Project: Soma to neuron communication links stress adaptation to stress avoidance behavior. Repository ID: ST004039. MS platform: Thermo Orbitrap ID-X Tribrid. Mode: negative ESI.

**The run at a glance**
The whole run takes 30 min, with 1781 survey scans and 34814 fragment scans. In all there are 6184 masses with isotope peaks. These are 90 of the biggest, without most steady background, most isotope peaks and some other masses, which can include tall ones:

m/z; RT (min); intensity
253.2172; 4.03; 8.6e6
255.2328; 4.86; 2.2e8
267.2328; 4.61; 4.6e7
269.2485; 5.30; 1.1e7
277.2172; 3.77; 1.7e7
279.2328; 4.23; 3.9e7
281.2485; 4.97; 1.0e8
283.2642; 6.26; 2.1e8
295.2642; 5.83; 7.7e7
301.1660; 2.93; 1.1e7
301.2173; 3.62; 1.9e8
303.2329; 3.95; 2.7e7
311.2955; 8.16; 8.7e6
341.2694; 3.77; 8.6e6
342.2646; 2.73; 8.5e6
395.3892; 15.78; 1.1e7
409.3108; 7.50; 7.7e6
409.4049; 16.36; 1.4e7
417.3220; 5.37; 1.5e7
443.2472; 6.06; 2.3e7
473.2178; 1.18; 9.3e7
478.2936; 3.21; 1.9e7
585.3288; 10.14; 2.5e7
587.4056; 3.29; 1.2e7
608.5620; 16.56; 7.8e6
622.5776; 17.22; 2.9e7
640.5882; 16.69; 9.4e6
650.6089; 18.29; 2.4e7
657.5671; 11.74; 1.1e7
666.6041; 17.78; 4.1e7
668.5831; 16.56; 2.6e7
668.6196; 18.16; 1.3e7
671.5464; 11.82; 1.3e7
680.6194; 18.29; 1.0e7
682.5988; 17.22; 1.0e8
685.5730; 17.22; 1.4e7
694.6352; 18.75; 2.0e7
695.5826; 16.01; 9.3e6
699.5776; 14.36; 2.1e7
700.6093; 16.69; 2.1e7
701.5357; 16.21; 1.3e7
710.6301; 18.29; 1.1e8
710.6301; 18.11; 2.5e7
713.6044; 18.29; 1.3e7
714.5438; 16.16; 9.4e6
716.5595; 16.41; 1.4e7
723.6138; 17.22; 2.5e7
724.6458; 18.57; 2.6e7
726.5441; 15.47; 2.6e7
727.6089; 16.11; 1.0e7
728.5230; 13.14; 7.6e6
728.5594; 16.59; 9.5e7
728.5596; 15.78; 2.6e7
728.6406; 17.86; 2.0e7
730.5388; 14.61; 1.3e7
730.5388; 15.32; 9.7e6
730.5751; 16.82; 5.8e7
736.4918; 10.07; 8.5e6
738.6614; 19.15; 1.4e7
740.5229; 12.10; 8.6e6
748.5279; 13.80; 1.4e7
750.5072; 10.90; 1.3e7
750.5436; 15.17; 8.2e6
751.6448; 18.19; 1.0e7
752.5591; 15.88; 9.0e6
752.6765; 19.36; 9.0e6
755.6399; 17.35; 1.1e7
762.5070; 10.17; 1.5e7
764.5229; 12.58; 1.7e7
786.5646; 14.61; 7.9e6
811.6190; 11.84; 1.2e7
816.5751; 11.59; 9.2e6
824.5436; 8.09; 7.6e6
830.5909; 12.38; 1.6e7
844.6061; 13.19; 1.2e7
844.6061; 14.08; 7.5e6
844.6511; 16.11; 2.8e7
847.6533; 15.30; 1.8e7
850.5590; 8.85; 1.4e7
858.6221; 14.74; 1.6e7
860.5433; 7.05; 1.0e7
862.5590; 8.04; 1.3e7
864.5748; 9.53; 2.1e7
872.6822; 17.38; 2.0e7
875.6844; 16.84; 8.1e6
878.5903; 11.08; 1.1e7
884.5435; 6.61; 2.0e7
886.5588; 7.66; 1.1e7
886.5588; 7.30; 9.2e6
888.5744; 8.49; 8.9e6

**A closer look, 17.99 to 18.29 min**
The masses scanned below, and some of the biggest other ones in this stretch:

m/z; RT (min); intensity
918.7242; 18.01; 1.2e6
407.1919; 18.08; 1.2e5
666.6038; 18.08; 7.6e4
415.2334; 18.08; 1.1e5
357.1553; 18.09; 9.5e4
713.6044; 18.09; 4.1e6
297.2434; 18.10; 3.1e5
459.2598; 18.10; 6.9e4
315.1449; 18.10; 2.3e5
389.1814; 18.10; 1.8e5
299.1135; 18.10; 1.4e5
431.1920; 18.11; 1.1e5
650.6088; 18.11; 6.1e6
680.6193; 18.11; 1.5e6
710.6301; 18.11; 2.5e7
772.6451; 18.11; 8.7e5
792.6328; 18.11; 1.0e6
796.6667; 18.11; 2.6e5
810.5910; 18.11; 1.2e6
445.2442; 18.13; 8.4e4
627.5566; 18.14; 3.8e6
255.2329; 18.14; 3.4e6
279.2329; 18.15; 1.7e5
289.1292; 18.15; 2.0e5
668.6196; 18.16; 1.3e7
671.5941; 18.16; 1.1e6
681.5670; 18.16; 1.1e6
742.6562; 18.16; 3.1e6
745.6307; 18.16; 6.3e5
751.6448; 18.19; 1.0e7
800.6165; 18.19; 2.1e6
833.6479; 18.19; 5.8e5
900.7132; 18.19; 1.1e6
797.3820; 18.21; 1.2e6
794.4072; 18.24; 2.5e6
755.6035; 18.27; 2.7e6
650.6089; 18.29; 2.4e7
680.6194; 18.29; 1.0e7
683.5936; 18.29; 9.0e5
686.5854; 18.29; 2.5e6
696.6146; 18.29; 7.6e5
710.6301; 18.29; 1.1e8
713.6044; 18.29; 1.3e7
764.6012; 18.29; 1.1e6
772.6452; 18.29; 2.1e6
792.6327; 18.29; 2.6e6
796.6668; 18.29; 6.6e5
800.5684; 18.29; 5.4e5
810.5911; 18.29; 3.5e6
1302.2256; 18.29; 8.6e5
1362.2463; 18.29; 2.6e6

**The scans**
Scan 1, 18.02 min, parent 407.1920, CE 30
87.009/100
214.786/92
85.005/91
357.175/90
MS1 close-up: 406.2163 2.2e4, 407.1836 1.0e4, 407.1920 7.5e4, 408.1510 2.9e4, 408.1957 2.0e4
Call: Tentative composition C18H31O10-.

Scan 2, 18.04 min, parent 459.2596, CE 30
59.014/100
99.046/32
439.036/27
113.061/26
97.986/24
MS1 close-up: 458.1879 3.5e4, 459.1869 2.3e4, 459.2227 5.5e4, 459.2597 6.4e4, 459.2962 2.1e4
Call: Tentative composition C23H39O9-. This scan alone may not settle the call. Confidence 0.71. The spectrum may be mixed.
Peak assignments: m/z 59.014 C2H3O2-; m/z 99.046 C5H7O2-; m/z 113.061 C6H9O2-

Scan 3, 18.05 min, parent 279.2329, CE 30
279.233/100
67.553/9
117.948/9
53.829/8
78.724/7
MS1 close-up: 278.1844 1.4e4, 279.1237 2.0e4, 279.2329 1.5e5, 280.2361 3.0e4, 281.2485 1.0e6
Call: The ion is C18H31O2-. May be an in-source fragment.

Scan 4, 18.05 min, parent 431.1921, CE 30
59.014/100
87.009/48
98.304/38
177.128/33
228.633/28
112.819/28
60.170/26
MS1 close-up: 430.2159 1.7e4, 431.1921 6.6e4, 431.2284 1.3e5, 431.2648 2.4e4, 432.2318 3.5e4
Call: Tentative composition C20H31O10-. Confidence 0.90. The spectrum may be mixed.
Peak assignments: m/z 59.014 C2H3O2-; m/z 87.009 C3H3O3-; m/z 177.128 C12H17O-

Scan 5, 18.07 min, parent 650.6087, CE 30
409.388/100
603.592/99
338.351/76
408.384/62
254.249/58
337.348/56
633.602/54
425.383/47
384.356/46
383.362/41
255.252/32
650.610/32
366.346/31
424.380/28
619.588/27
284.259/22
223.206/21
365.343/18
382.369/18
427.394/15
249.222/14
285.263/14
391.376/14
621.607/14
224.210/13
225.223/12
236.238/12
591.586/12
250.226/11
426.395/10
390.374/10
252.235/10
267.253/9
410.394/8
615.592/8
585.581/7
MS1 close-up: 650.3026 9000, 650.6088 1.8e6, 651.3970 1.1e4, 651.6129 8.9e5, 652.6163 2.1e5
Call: The ion is C41H80NO4-.

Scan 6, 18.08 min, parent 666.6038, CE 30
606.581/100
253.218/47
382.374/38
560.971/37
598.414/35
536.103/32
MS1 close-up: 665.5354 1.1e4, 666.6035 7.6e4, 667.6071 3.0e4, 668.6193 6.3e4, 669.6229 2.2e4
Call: Tentative composition C41H80NO5-.

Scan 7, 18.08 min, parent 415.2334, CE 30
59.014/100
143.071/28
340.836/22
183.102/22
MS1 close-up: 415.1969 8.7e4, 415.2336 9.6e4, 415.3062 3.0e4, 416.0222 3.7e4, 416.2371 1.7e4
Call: Tentative composition C21H35O8-. Confidence 0.86. The spectrum may be mixed.
Peak assignments: m/z 59.014 C2H3O2-; m/z 143.071 C7H11O3-; m/z 183.102 C10H15O3-

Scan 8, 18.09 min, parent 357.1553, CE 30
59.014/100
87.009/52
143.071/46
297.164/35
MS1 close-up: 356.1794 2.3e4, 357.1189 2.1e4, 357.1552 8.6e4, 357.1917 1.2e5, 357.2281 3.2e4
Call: Tentative composition C17H25O8-. Confidence 0.63. The spectrum may be mixed.
Peak assignments: m/z 59.014 C2H3O2-; m/z 87.009 C3H3O3-; m/z 143.071 C7H11O3-

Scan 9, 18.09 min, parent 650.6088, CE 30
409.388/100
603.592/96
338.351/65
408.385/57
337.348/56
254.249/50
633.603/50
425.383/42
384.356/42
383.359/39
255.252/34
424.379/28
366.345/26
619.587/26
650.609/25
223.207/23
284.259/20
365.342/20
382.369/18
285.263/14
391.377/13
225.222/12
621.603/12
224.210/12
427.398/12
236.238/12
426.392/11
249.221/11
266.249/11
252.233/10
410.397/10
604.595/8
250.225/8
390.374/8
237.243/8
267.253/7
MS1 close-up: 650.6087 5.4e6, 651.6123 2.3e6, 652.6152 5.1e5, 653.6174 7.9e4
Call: The ion is C41H80NO4-.

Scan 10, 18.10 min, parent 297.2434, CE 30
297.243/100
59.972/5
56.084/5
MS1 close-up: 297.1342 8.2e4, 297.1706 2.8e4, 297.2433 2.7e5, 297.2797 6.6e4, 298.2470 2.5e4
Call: Tentative composition C18H33O3-. This scan alone may not settle the call.

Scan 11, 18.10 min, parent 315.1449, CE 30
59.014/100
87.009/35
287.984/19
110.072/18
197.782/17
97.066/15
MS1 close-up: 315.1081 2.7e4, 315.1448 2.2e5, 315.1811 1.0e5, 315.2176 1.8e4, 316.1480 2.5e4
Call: Tentative composition C15H23O7-. This scan alone may not settle the call. Confidence 0.90.
Peak assignments: m/z 59.014 C2H3O2-; m/z 87.009 C3H3O3-; m/z 97.066 C6H9O-

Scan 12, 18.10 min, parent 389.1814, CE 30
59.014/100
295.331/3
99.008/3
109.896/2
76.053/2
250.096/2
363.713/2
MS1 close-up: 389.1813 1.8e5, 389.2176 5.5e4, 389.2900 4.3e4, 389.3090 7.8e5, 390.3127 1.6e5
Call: Tentative composition C18H29O9-. Confidence 0.74. The spectrum may be mixed.
Peak assignments: m/z 59.014 C2H3O2-

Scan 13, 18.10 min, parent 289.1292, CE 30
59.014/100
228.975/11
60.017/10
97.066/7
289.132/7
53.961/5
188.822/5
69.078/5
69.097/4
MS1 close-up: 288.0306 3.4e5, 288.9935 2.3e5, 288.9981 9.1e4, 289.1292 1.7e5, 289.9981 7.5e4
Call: Tentative composition C13H21O7-. This scan alone may not settle the call. Confidence 0.79. The spectrum may be mixed.
Peak assignments: m/z 59.014 C2H3O2-; m/z 97.066 C6H9O-; m/z 289.132 C13H21O7- precursor

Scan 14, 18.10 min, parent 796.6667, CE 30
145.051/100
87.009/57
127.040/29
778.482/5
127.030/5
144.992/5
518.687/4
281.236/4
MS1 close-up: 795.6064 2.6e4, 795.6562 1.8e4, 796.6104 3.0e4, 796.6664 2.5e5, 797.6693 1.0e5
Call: Tentative composition C47H90NO8-. This ion alone may not settle the call. Confidence 0.63.
Peak assignments: m/z 87.009 C3H3O3-; m/z 127.040 C6H7O3-; m/z 145.051 C6H9O4-

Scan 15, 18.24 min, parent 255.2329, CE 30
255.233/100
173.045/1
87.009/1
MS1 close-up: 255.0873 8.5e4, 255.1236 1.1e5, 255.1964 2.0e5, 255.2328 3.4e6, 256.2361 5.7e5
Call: Tentative composition C16H31O2-. This scan alone may not settle the call.

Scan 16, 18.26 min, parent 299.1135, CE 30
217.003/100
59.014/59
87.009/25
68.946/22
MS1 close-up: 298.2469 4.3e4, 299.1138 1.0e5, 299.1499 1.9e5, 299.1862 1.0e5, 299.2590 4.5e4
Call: Tentative composition C14H19O7-. This scan alone may not settle the call. The spectrum may be mixed.

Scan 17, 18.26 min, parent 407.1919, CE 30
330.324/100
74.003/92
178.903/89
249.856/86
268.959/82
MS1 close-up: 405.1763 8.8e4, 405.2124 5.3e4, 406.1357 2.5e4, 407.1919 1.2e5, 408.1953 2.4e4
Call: Tentative composition C18H31O10-. This scan alone may not settle the call. Some main peaks are unassigned, so the spectrum may be mixed.

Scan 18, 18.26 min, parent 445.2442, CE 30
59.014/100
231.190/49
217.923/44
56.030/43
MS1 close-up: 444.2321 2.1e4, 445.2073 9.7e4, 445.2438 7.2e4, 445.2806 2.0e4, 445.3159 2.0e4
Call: Tentative composition C22H37O9-. This scan alone may not settle the call. Some main peaks are unassigned, so the spectrum may be mixed. The spectrum may be mixed.

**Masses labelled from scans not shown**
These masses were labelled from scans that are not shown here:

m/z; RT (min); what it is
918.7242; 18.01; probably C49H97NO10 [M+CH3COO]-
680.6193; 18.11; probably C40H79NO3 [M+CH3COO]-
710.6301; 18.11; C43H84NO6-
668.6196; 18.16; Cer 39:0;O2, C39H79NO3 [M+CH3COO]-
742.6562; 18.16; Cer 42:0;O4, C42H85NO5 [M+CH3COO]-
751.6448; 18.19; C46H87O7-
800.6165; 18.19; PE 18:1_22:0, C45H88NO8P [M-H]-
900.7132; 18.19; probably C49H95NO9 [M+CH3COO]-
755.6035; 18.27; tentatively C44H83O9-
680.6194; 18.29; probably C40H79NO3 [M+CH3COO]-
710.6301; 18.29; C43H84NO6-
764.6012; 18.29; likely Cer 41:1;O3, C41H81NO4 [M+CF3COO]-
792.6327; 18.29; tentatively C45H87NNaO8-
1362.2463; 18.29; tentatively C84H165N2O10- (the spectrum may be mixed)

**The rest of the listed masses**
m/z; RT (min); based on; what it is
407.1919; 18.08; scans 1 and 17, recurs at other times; tentatively C18H31O10- (perhaps background, or a peak's tail)
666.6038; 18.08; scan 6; tentatively C41H80NO5-
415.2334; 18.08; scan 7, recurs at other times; tentatively C21H35O8- (the spectrum may be mixed) (perhaps background, or a peak's tail)
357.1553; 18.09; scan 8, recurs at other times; tentatively C17H25O8- (the spectrum may be mixed) (perhaps background, or a peak's tail)
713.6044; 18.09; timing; probably [M+NO3]- of the molecule that gives 710.6301 (C41H81NO4)
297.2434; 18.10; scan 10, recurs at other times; tentatively C18H33O3- (perhaps background, or a peak's tail)
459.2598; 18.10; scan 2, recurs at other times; tentatively C23H39O9- (the spectrum may be mixed) (perhaps background, or a peak's tail)
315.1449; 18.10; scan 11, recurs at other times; tentatively C15H23O7- (perhaps background, or a peak's tail)
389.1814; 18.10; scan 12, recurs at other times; tentatively C18H29O9- (the spectrum may be mixed) (perhaps background, or a peak's tail)
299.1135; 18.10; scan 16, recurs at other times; tentatively C14H19O7- (the spectrum may be mixed) (perhaps background, or a peak's tail)
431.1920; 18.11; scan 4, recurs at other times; tentatively C20H31O10- (the spectrum may be mixed) (perhaps background, or a peak's tail)
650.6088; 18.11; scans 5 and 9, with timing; probably [M-H]- of the molecule that gives 710.6301 (C41H81NO4)
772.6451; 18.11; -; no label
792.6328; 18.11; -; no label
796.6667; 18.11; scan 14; tentatively C47H90NO8-
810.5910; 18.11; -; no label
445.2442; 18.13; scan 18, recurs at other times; tentatively C22H37O9- (the spectrum may be mixed) (perhaps background, or a peak's tail)
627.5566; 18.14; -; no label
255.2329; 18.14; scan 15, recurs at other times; tentatively C16H31O2- (perhaps background, or a peak's tail)
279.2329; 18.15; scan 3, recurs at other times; probably C18H31O2- (perhaps background, or a peak's tail)
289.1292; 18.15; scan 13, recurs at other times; tentatively C13H21O7- (the spectrum may be mixed) (perhaps background, or a peak's tail)
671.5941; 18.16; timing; probably [M+NO3]- of the molecule that gives 668.6196 (Cer 39:0;O2)
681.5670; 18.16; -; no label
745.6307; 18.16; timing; probably [M+NO3]- of the molecule that gives 742.6562 (Cer 42:0;O4)
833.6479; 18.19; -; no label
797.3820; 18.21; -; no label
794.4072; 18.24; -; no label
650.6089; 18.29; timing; probably [M-H]- of the molecule that gives 764.6012 (likely Cer 41:1;O3)
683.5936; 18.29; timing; probably [M+NO3]- of the molecule that gives 680.6194 (C40H79NO3)
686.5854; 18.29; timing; probably [M+Cl]- of the molecule that gives 764.6012 (likely Cer 41:1;O3)
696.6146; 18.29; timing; probably [M+HCOO]- of the molecule that gives 764.6012 (likely Cer 41:1;O3)
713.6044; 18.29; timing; probably [M+NO3]- of the molecule that gives 764.6012 (likely Cer 41:1;O3)
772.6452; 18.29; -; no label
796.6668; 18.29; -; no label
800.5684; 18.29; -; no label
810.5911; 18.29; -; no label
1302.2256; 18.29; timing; probably [2M-H]- of the molecule that gives 764.6012 (likely Cer 41:1;O3)

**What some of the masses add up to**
- At 18.11 min, 3 masses probably come from one molecule, C41H81NO4: 710.6301 [M+CH3COO]-, 650.6088 [M-H]- and 713.6044 [M+NO3]-.
- At 18.16 min, 2 masses probably come from one molecule, Cer 39:0;O2 (C39H79NO3): 668.6196 [M+CH3COO]- and 671.5941 [M+NO3]-.
- At 18.16 min, 2 masses probably come from one molecule, Cer 42:0;O4 (C42H85NO5): 742.6562 [M+CH3COO]- and 745.6307 [M+NO3]-.
- At 18.29 min, 6 masses probably come from one molecule, likely Cer 41:1;O3 (C41H81NO4): 764.6012 [M+CF3COO]-, 650.6089 [M-H]-, 696.6146 [M+HCOO]-, 686.5854 [M+Cl]-, 713.6044 [M+NO3]- and 1302.2256 [2M-H]-.
- At 18.29 min, 2 masses probably come from one molecule, C40H79NO3: 680.6194 [M+CH3COO]- and 683.5936 [M+NO3]-.